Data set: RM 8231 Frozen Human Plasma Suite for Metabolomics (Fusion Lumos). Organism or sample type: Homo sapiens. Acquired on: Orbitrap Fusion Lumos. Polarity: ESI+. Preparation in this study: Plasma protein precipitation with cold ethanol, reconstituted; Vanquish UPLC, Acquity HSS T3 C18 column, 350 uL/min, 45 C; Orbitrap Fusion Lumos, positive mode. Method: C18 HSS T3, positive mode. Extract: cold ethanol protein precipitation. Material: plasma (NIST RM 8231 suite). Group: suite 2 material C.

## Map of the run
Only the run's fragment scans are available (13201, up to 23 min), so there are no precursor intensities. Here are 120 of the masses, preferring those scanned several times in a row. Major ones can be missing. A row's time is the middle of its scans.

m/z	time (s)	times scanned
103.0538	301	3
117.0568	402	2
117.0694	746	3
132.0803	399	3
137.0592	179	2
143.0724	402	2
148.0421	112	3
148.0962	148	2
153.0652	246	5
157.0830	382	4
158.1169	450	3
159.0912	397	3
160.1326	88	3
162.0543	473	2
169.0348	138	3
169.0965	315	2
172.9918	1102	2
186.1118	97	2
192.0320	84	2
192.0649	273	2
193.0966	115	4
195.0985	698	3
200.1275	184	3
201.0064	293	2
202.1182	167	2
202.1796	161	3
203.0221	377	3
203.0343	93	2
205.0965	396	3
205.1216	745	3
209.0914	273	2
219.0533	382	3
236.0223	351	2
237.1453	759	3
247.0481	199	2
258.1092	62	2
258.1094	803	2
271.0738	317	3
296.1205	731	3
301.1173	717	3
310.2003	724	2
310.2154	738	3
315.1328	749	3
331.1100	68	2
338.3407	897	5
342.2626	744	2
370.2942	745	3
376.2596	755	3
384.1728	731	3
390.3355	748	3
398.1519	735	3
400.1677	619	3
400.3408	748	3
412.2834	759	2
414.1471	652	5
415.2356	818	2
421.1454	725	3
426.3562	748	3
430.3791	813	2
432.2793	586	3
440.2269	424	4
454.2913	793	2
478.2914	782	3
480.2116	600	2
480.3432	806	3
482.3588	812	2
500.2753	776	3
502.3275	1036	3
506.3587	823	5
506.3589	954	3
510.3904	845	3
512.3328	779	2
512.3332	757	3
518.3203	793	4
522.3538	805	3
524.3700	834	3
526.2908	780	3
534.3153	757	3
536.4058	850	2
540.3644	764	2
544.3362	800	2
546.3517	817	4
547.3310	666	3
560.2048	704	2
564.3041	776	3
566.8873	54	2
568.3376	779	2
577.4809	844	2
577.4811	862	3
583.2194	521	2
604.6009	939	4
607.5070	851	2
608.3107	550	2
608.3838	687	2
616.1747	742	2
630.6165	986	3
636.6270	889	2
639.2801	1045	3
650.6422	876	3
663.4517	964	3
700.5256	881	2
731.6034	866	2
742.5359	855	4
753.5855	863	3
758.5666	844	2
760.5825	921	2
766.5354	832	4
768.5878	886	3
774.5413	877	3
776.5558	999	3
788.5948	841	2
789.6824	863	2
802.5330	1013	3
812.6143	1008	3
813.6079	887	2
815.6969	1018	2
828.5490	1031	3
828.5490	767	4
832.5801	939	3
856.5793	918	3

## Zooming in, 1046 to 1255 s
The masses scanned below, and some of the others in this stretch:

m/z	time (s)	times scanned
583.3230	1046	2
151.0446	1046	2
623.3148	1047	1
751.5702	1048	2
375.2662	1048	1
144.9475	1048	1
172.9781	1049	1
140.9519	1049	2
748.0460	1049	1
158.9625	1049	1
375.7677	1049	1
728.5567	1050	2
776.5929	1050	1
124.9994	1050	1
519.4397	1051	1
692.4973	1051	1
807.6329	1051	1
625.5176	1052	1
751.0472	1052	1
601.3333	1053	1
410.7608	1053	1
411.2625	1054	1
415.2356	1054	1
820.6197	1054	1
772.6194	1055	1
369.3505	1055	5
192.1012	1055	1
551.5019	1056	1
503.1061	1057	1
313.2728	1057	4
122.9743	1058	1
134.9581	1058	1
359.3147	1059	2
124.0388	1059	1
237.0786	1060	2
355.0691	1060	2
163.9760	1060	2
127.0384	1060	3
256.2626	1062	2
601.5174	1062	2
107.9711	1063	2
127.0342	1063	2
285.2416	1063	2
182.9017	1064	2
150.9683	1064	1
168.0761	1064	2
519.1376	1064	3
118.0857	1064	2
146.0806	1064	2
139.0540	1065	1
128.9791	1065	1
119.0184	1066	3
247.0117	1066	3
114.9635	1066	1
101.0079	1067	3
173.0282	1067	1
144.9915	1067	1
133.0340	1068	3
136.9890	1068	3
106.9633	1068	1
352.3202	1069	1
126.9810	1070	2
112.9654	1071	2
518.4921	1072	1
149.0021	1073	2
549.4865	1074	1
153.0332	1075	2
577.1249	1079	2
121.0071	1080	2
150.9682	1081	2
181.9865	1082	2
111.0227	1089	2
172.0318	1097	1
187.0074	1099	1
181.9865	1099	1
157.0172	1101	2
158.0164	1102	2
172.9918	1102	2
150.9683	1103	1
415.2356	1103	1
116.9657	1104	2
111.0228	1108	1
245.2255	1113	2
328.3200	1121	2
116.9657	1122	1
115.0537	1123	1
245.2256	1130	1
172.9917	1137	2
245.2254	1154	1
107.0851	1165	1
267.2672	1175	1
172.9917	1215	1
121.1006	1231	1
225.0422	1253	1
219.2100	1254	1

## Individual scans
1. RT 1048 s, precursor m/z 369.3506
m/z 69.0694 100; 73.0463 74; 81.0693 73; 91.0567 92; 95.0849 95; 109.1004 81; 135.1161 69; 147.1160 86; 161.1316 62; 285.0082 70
Composition C27H45+; not identified further. This scan alone may not settle the call. Confidence 0.97.
Peaks: 69.0694 C5H9+; 81.0693 C6H9+; 95.0849 C7H11+; 109.1004 C8H13+; 135.1161 C10H15+; 147.1160 C11H15+; 161.1316 C12H17+
Ranked candidates: Cholesterol, CC(C)CCCC(C)C1CCC2C3CC=C4CC(O)CCC4(C)C3CCC12C as [M+H-H2O]+, p=0.10; 9,10-seco-5,7,10(19)-cholestatriene, C=C1CCCCC1=CC=C1CCCC2(C)C1CCC2C(C)CCCC(C)C as [M+H]+, p=0.03; none of these, p=0.87

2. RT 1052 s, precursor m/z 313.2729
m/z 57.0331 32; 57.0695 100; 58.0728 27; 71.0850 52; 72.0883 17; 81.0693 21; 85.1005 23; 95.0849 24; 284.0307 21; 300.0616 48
Likely the lipid MG 16:0 (C19H38O4, [M+H-H2O]+). Confidence 0.88.
Peaks: 57.0331 C3H5O+; 57.0695 C4H9+; 71.0850 C5H11+; 81.0693 C6H9+; 85.1005 C6H13+; 95.0849 C7H11+

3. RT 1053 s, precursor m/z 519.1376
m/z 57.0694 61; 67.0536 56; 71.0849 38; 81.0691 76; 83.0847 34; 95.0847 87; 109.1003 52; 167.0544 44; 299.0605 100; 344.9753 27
Fragments with one fitting formula: 109.1003 C8H13+, 95.0847 C7H11+, 83.0847 C6H11+, 81.0691 C6H9+, 71.0849 C5H11+, 67.0536 C5H7+, 57.0694 C4H9+.

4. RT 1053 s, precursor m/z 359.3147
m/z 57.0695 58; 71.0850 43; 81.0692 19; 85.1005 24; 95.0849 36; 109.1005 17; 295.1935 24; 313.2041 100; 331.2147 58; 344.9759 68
Composition C21H43O4+; not identified further. Some main peaks are unassigned, so the spectrum may be mixed.

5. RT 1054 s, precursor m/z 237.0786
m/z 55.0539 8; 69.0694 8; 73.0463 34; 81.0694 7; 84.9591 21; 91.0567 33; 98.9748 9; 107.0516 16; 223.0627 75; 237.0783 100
Likely siloxane background ion. Confidence 0.95.

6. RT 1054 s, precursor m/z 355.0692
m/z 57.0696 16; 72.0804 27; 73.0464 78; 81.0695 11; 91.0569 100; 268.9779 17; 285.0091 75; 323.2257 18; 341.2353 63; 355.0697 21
Likely metal adduct ion. Confidence 0.97.

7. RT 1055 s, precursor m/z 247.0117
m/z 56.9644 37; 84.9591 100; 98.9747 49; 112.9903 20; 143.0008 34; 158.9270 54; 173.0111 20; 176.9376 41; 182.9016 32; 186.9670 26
Likely calcium adduct ion: CaC7H11O7+. Confidence 0.58.

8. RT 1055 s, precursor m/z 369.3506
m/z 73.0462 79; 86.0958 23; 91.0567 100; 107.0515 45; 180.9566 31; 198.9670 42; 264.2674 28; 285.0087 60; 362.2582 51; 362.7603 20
Fragments with one fitting formula: 86.0958 C5H12N+.

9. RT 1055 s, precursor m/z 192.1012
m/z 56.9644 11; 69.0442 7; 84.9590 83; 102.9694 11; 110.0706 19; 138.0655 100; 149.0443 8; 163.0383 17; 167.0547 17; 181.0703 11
Ion formula probably C11H14NO2+. The call may need more than this one scan. Some main peaks are unassigned, so the spectrum may be mixed.

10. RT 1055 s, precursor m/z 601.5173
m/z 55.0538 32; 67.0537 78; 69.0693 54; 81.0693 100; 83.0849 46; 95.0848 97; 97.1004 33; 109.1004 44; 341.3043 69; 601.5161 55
C39H69O4+; most likely C39H70O5 as [M+H-H2O]+. No structure assigned. Confidence 0.89. Likely class: Glycerolipids.
Peaks: 55.0538 C4H7+; 67.0537 C5H7+; 69.0693 C5H9+; 81.0693 C6H9+; 83.0849 C6H11+; 95.0848 C7H11+; 97.1004 C7H13+; 109.1004 C8H13+; 601.5161 C39H69O4+ precursor

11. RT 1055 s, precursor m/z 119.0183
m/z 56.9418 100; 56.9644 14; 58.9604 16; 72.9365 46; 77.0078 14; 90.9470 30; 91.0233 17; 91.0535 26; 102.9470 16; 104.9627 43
Likely inorganic or metal-containing ion. Confidence 0.80.

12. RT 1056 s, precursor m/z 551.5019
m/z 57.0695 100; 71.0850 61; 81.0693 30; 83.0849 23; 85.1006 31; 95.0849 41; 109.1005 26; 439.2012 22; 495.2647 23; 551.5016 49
Ion formula probably C35H67O4+.
Peaks: 57.0695 C4H9+; 71.0850 C5H11+; 81.0693 C6H9+; 83.0849 C6H11+; 85.1006 C6H13+; 95.0849 C7H11+; 109.1005 C8H13+; 551.5016 C35H67O4+ precursor

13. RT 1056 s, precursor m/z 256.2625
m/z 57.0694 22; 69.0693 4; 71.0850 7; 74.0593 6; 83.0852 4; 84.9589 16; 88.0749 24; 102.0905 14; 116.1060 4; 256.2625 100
Likely Palmitamide, CCCCCCCCCCCCCCCC(N)=O or a close isomer (C16H33NO, [M+H]+). Confidence 0.76. Likely class: Fatty Acyls.
Peaks: 57.0694 C4H9+; 69.0693 C5H9+; 71.0850 C5H11+; 74.0593 C3H8NO+; 83.0852 C6H11+; 88.0749 C4H10NO+; 102.0905 C5H12NO+; 116.1060 C6H14NO+; 256.2625 C16H34NO+ precursor
Ranked candidates for C16H33NO [M+H]+: Palmitamide, CCCCCCCCCCCCCCCC(N)=O, p=0.33; none of these, p=0.67

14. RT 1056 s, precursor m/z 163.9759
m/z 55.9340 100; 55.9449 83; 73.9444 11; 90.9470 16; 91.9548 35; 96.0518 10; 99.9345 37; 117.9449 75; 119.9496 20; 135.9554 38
Likely inorganic or metal-containing ion. Confidence 0.80.

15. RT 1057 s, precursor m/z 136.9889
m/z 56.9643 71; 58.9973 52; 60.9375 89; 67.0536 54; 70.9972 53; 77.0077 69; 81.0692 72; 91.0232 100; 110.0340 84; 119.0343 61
Likely iron adduct ion: FeC2H9O3+. This scan alone may not settle the call. Confidence 0.95.

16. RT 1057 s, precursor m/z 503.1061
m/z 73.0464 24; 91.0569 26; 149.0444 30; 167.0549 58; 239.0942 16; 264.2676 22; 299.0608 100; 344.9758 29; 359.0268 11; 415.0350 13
Likely siloxane background ion. Confidence 0.95.

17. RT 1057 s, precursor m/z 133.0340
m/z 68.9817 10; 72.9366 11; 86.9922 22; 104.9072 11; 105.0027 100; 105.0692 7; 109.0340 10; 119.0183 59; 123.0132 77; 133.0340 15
Likely magnesium adduct ion: MgC3H9O4+. Confidence 0.97.

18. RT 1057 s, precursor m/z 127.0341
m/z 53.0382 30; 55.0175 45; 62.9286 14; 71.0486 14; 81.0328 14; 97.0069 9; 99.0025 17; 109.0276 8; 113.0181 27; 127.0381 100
Precursor loses C2H4 to 99.0025. Fragments with one fitting formula: 71.0486 C4H7O+.

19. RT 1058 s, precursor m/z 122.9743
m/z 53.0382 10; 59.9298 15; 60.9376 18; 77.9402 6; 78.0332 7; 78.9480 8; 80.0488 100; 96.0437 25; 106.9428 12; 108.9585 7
No annotation.

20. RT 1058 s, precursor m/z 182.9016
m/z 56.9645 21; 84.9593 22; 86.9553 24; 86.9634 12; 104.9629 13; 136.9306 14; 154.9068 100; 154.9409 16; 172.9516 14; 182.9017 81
Likely inorganic or metal-containing ion. Confidence 0.80.

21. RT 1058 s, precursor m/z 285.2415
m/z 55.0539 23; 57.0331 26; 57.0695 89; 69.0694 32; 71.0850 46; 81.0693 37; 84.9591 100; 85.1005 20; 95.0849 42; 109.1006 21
Composition C17H33O3+; not identified further. Confidence 0.98.
Peaks: 55.0539 C4H7+; 57.0331 C3H5O+; 57.0695 C4H9+; 69.0694 C5H9+; 71.0850 C5H11+; 81.0693 C6H9+; 85.1005 C6H13+; 95.0849 C7H11+; 109.1006 C8H13+

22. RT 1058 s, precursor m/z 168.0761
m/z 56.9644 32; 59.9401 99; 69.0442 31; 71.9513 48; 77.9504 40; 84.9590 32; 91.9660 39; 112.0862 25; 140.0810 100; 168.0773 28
Ion formula probably C7H10N3O2+. This scan alone may not settle the call. Some main peaks are unassigned, so the spectrum may be mixed.

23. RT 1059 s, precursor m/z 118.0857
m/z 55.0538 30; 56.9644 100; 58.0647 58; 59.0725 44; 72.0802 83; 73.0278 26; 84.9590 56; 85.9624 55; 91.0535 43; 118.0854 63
Ion formula probably C5H12NO2+.

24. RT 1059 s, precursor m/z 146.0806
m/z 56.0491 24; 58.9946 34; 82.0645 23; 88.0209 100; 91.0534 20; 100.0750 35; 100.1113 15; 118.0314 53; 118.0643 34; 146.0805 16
Ion formula probably C6H12NO3+. Some main peaks are unassigned, so the spectrum may be mixed.

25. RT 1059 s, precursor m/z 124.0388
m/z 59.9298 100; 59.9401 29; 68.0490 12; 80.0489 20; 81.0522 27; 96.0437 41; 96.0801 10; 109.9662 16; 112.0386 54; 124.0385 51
C6H6NO2+; most likely C6H5NO2 as [M+H]+. No structure assigned.

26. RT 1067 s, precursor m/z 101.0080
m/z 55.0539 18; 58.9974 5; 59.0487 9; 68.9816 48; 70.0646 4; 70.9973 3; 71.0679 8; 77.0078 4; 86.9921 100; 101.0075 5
Likely magnesium adduct ion: MgC2H5O3+. Confidence 0.97.

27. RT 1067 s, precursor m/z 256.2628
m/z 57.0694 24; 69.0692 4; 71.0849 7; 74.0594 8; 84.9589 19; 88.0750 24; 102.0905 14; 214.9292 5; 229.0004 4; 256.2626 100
Likely Palmitamide, CCCCCCCCCCCCCCCC(N)=O or a close isomer (C16H33NO, [M+H]+). Confidence 0.76. Likely class: Fatty Acyls.
Peaks: 57.0694 C4H9+; 69.0692 C5H9+; 71.0849 C5H11+; 74.0594 C3H8NO+; 88.0750 C4H10NO+; 102.0905 C5H12NO+; 256.2626 C16H34NO+ precursor
Ranked candidates for C16H33NO [M+H]+: Palmitamide, CCCCCCCCCCCCCCCC(N)=O, p=0.33; none of these, p=0.67

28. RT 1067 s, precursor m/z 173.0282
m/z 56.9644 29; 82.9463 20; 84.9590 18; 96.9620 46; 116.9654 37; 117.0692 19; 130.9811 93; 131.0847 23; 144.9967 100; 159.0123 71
Likely inorganic or metal-containing ion. This scan alone may not settle the call. Confidence 0.78.

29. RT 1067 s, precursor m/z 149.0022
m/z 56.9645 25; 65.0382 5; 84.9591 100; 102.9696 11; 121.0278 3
Likely inorganic or metal-containing ion. Confidence 0.80.

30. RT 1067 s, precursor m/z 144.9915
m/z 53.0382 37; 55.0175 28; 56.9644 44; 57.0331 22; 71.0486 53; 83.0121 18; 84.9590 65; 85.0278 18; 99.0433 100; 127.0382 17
Fragments with one fitting formula: 83.0121 C4H3O2+.

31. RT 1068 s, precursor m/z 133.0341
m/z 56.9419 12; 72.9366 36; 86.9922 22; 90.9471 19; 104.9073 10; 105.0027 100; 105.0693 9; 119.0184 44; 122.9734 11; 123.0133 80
Likely magnesium adduct ion: MgC3H9O4+. Confidence 0.97.

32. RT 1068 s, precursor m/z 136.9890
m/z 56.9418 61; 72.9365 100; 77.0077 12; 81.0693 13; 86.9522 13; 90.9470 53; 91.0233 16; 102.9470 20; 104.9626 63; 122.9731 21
Likely iron adduct ion: FeC2H9O3+. Confidence 0.97.

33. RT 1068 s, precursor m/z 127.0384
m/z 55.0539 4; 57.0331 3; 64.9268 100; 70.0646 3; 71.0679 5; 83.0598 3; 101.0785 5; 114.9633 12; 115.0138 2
Ion formula probably C6H7O3+. This scan alone may not settle the call. Some main peaks are unassigned, so the spectrum may be mixed.

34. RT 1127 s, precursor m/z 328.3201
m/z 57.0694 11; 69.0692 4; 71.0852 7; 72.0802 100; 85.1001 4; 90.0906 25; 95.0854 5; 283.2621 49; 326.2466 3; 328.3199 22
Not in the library, but it fragments like GABA-C16:0 (CCCCCCCCCCCCCCCC(=O)NCCCC(=O)O) offset by -13.9793 = +H2 -O. Likely C20H41NO2, observed as [M+H]+. The scaffold is a hypothesis.
Peaks: 57.0694 C4H9+; 69.0692 C5H9+; 71.0852 C5H11+; 72.0802 C4H10N+; 85.1001 C6H13+; 90.0906 C4H12NO+; 95.0854 C7H11+; 328.3199 C20H42NO2+ precursor

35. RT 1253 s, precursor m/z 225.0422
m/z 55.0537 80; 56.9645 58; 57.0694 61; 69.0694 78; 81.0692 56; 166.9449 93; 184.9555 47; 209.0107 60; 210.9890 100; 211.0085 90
Fragments with one fitting formula: 81.0692 C6H9+, 69.0694 C5H9+, 57.0694 C4H9+, 55.0537 C4H7+.

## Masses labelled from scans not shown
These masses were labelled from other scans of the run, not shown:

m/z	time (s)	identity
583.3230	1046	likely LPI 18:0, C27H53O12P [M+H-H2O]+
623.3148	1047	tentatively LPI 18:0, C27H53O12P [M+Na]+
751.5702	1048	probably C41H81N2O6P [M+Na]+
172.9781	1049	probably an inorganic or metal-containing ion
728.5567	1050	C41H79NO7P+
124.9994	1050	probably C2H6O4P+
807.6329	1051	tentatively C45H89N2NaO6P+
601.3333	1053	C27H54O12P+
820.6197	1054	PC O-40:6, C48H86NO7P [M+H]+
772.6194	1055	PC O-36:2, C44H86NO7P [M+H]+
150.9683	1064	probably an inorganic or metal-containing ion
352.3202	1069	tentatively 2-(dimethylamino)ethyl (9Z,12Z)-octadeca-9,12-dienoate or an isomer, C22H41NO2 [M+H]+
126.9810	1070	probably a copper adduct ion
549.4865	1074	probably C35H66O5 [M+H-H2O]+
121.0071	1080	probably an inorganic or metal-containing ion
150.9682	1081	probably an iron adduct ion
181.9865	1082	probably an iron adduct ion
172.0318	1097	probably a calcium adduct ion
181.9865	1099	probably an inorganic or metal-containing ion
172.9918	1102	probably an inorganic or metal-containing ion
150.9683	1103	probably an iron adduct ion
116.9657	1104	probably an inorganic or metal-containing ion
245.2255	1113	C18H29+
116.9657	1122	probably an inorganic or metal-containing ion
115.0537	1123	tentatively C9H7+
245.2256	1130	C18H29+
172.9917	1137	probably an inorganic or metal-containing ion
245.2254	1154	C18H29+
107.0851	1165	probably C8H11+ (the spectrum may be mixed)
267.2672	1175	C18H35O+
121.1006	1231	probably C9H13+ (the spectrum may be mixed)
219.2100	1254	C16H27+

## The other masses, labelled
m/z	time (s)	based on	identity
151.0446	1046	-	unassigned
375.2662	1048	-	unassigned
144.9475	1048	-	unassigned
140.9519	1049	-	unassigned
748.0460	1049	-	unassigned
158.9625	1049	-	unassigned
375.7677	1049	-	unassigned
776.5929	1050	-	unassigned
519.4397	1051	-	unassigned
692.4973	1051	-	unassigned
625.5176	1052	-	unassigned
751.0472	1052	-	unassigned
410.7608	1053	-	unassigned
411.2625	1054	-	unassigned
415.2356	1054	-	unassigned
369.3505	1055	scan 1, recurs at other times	probably C27H45+ (perhaps background, or a peak's tail)
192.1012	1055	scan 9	tentatively C11H14NO2+ (the spectrum may be mixed)
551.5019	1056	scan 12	tentatively C35H67O4+
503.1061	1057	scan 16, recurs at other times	probably a siloxane background ion (perhaps background, or a peak's tail)
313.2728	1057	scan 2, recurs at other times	likely MG 16:0, C19H38O4 [M+H-H2O]+ (perhaps background, or a peak's tail)
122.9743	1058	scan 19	unassigned
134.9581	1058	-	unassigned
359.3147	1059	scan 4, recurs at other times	probably C21H43O4+ (the spectrum may be mixed) (perhaps background, or a peak's tail)
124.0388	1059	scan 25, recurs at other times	probably C6H5NO2 [M+H]+ (perhaps background, or a peak's tail)
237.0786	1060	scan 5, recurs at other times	probably a siloxane background ion (perhaps background, or a peak's tail)
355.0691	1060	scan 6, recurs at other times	probably a metal adduct ion (perhaps background, or a peak's tail)
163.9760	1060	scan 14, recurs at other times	probably an inorganic or metal-containing ion (perhaps background, or a peak's tail)
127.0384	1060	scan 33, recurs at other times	tentatively C6H7O3+ (the spectrum may be mixed) (perhaps background, or a peak's tail)
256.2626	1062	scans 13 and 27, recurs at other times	likely Palmitamide or an isomer, C16H33NO [M+H]+, usually a lab contaminant (perhaps background, or a peak's tail)
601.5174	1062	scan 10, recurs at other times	probably C39H70O5 [M+H-H2O]+ (perhaps background, or a peak's tail)
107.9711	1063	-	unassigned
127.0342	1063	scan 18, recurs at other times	unassigned (perhaps background, or a peak's tail)
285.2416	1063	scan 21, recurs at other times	C17H33O3+ (perhaps background, or a peak's tail)
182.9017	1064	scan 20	probably an inorganic or metal-containing ion
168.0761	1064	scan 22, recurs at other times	tentatively C7H10N3O2+ (the spectrum may be mixed) (perhaps background, or a peak's tail)
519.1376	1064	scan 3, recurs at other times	unassigned (perhaps background, or a peak's tail)
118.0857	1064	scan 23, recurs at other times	tentatively C5H12NO2+ (perhaps background, or a peak's tail)
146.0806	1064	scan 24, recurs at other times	tentatively C6H12NO3+ (the spectrum may be mixed) (perhaps background, or a peak's tail)
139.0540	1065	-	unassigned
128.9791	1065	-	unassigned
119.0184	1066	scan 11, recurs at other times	probably an inorganic or metal-containing ion (perhaps background, or a peak's tail)
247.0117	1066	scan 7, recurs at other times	probably a calcium adduct ion (perhaps background, or a peak's tail)
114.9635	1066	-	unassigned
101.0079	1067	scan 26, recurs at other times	probably a magnesium adduct ion (perhaps background, or a peak's tail)
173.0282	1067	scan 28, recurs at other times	probably an inorganic or metal-containing ion (perhaps background, or a peak's tail)
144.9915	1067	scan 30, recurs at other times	unassigned (perhaps background, or a peak's tail)
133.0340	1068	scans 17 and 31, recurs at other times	probably a magnesium adduct ion (perhaps background, or a peak's tail)
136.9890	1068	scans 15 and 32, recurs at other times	probably an iron adduct ion (perhaps background, or a peak's tail)
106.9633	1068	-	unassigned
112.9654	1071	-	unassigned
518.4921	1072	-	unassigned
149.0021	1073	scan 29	probably an inorganic or metal-containing ion
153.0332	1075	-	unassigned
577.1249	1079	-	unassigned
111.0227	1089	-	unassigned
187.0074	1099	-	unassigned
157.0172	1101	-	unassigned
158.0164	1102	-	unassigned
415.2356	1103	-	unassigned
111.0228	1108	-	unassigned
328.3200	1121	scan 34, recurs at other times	probably C20H41NO2 [M+H]+ (perhaps background, or a peak's tail)
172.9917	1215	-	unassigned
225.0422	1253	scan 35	unassigned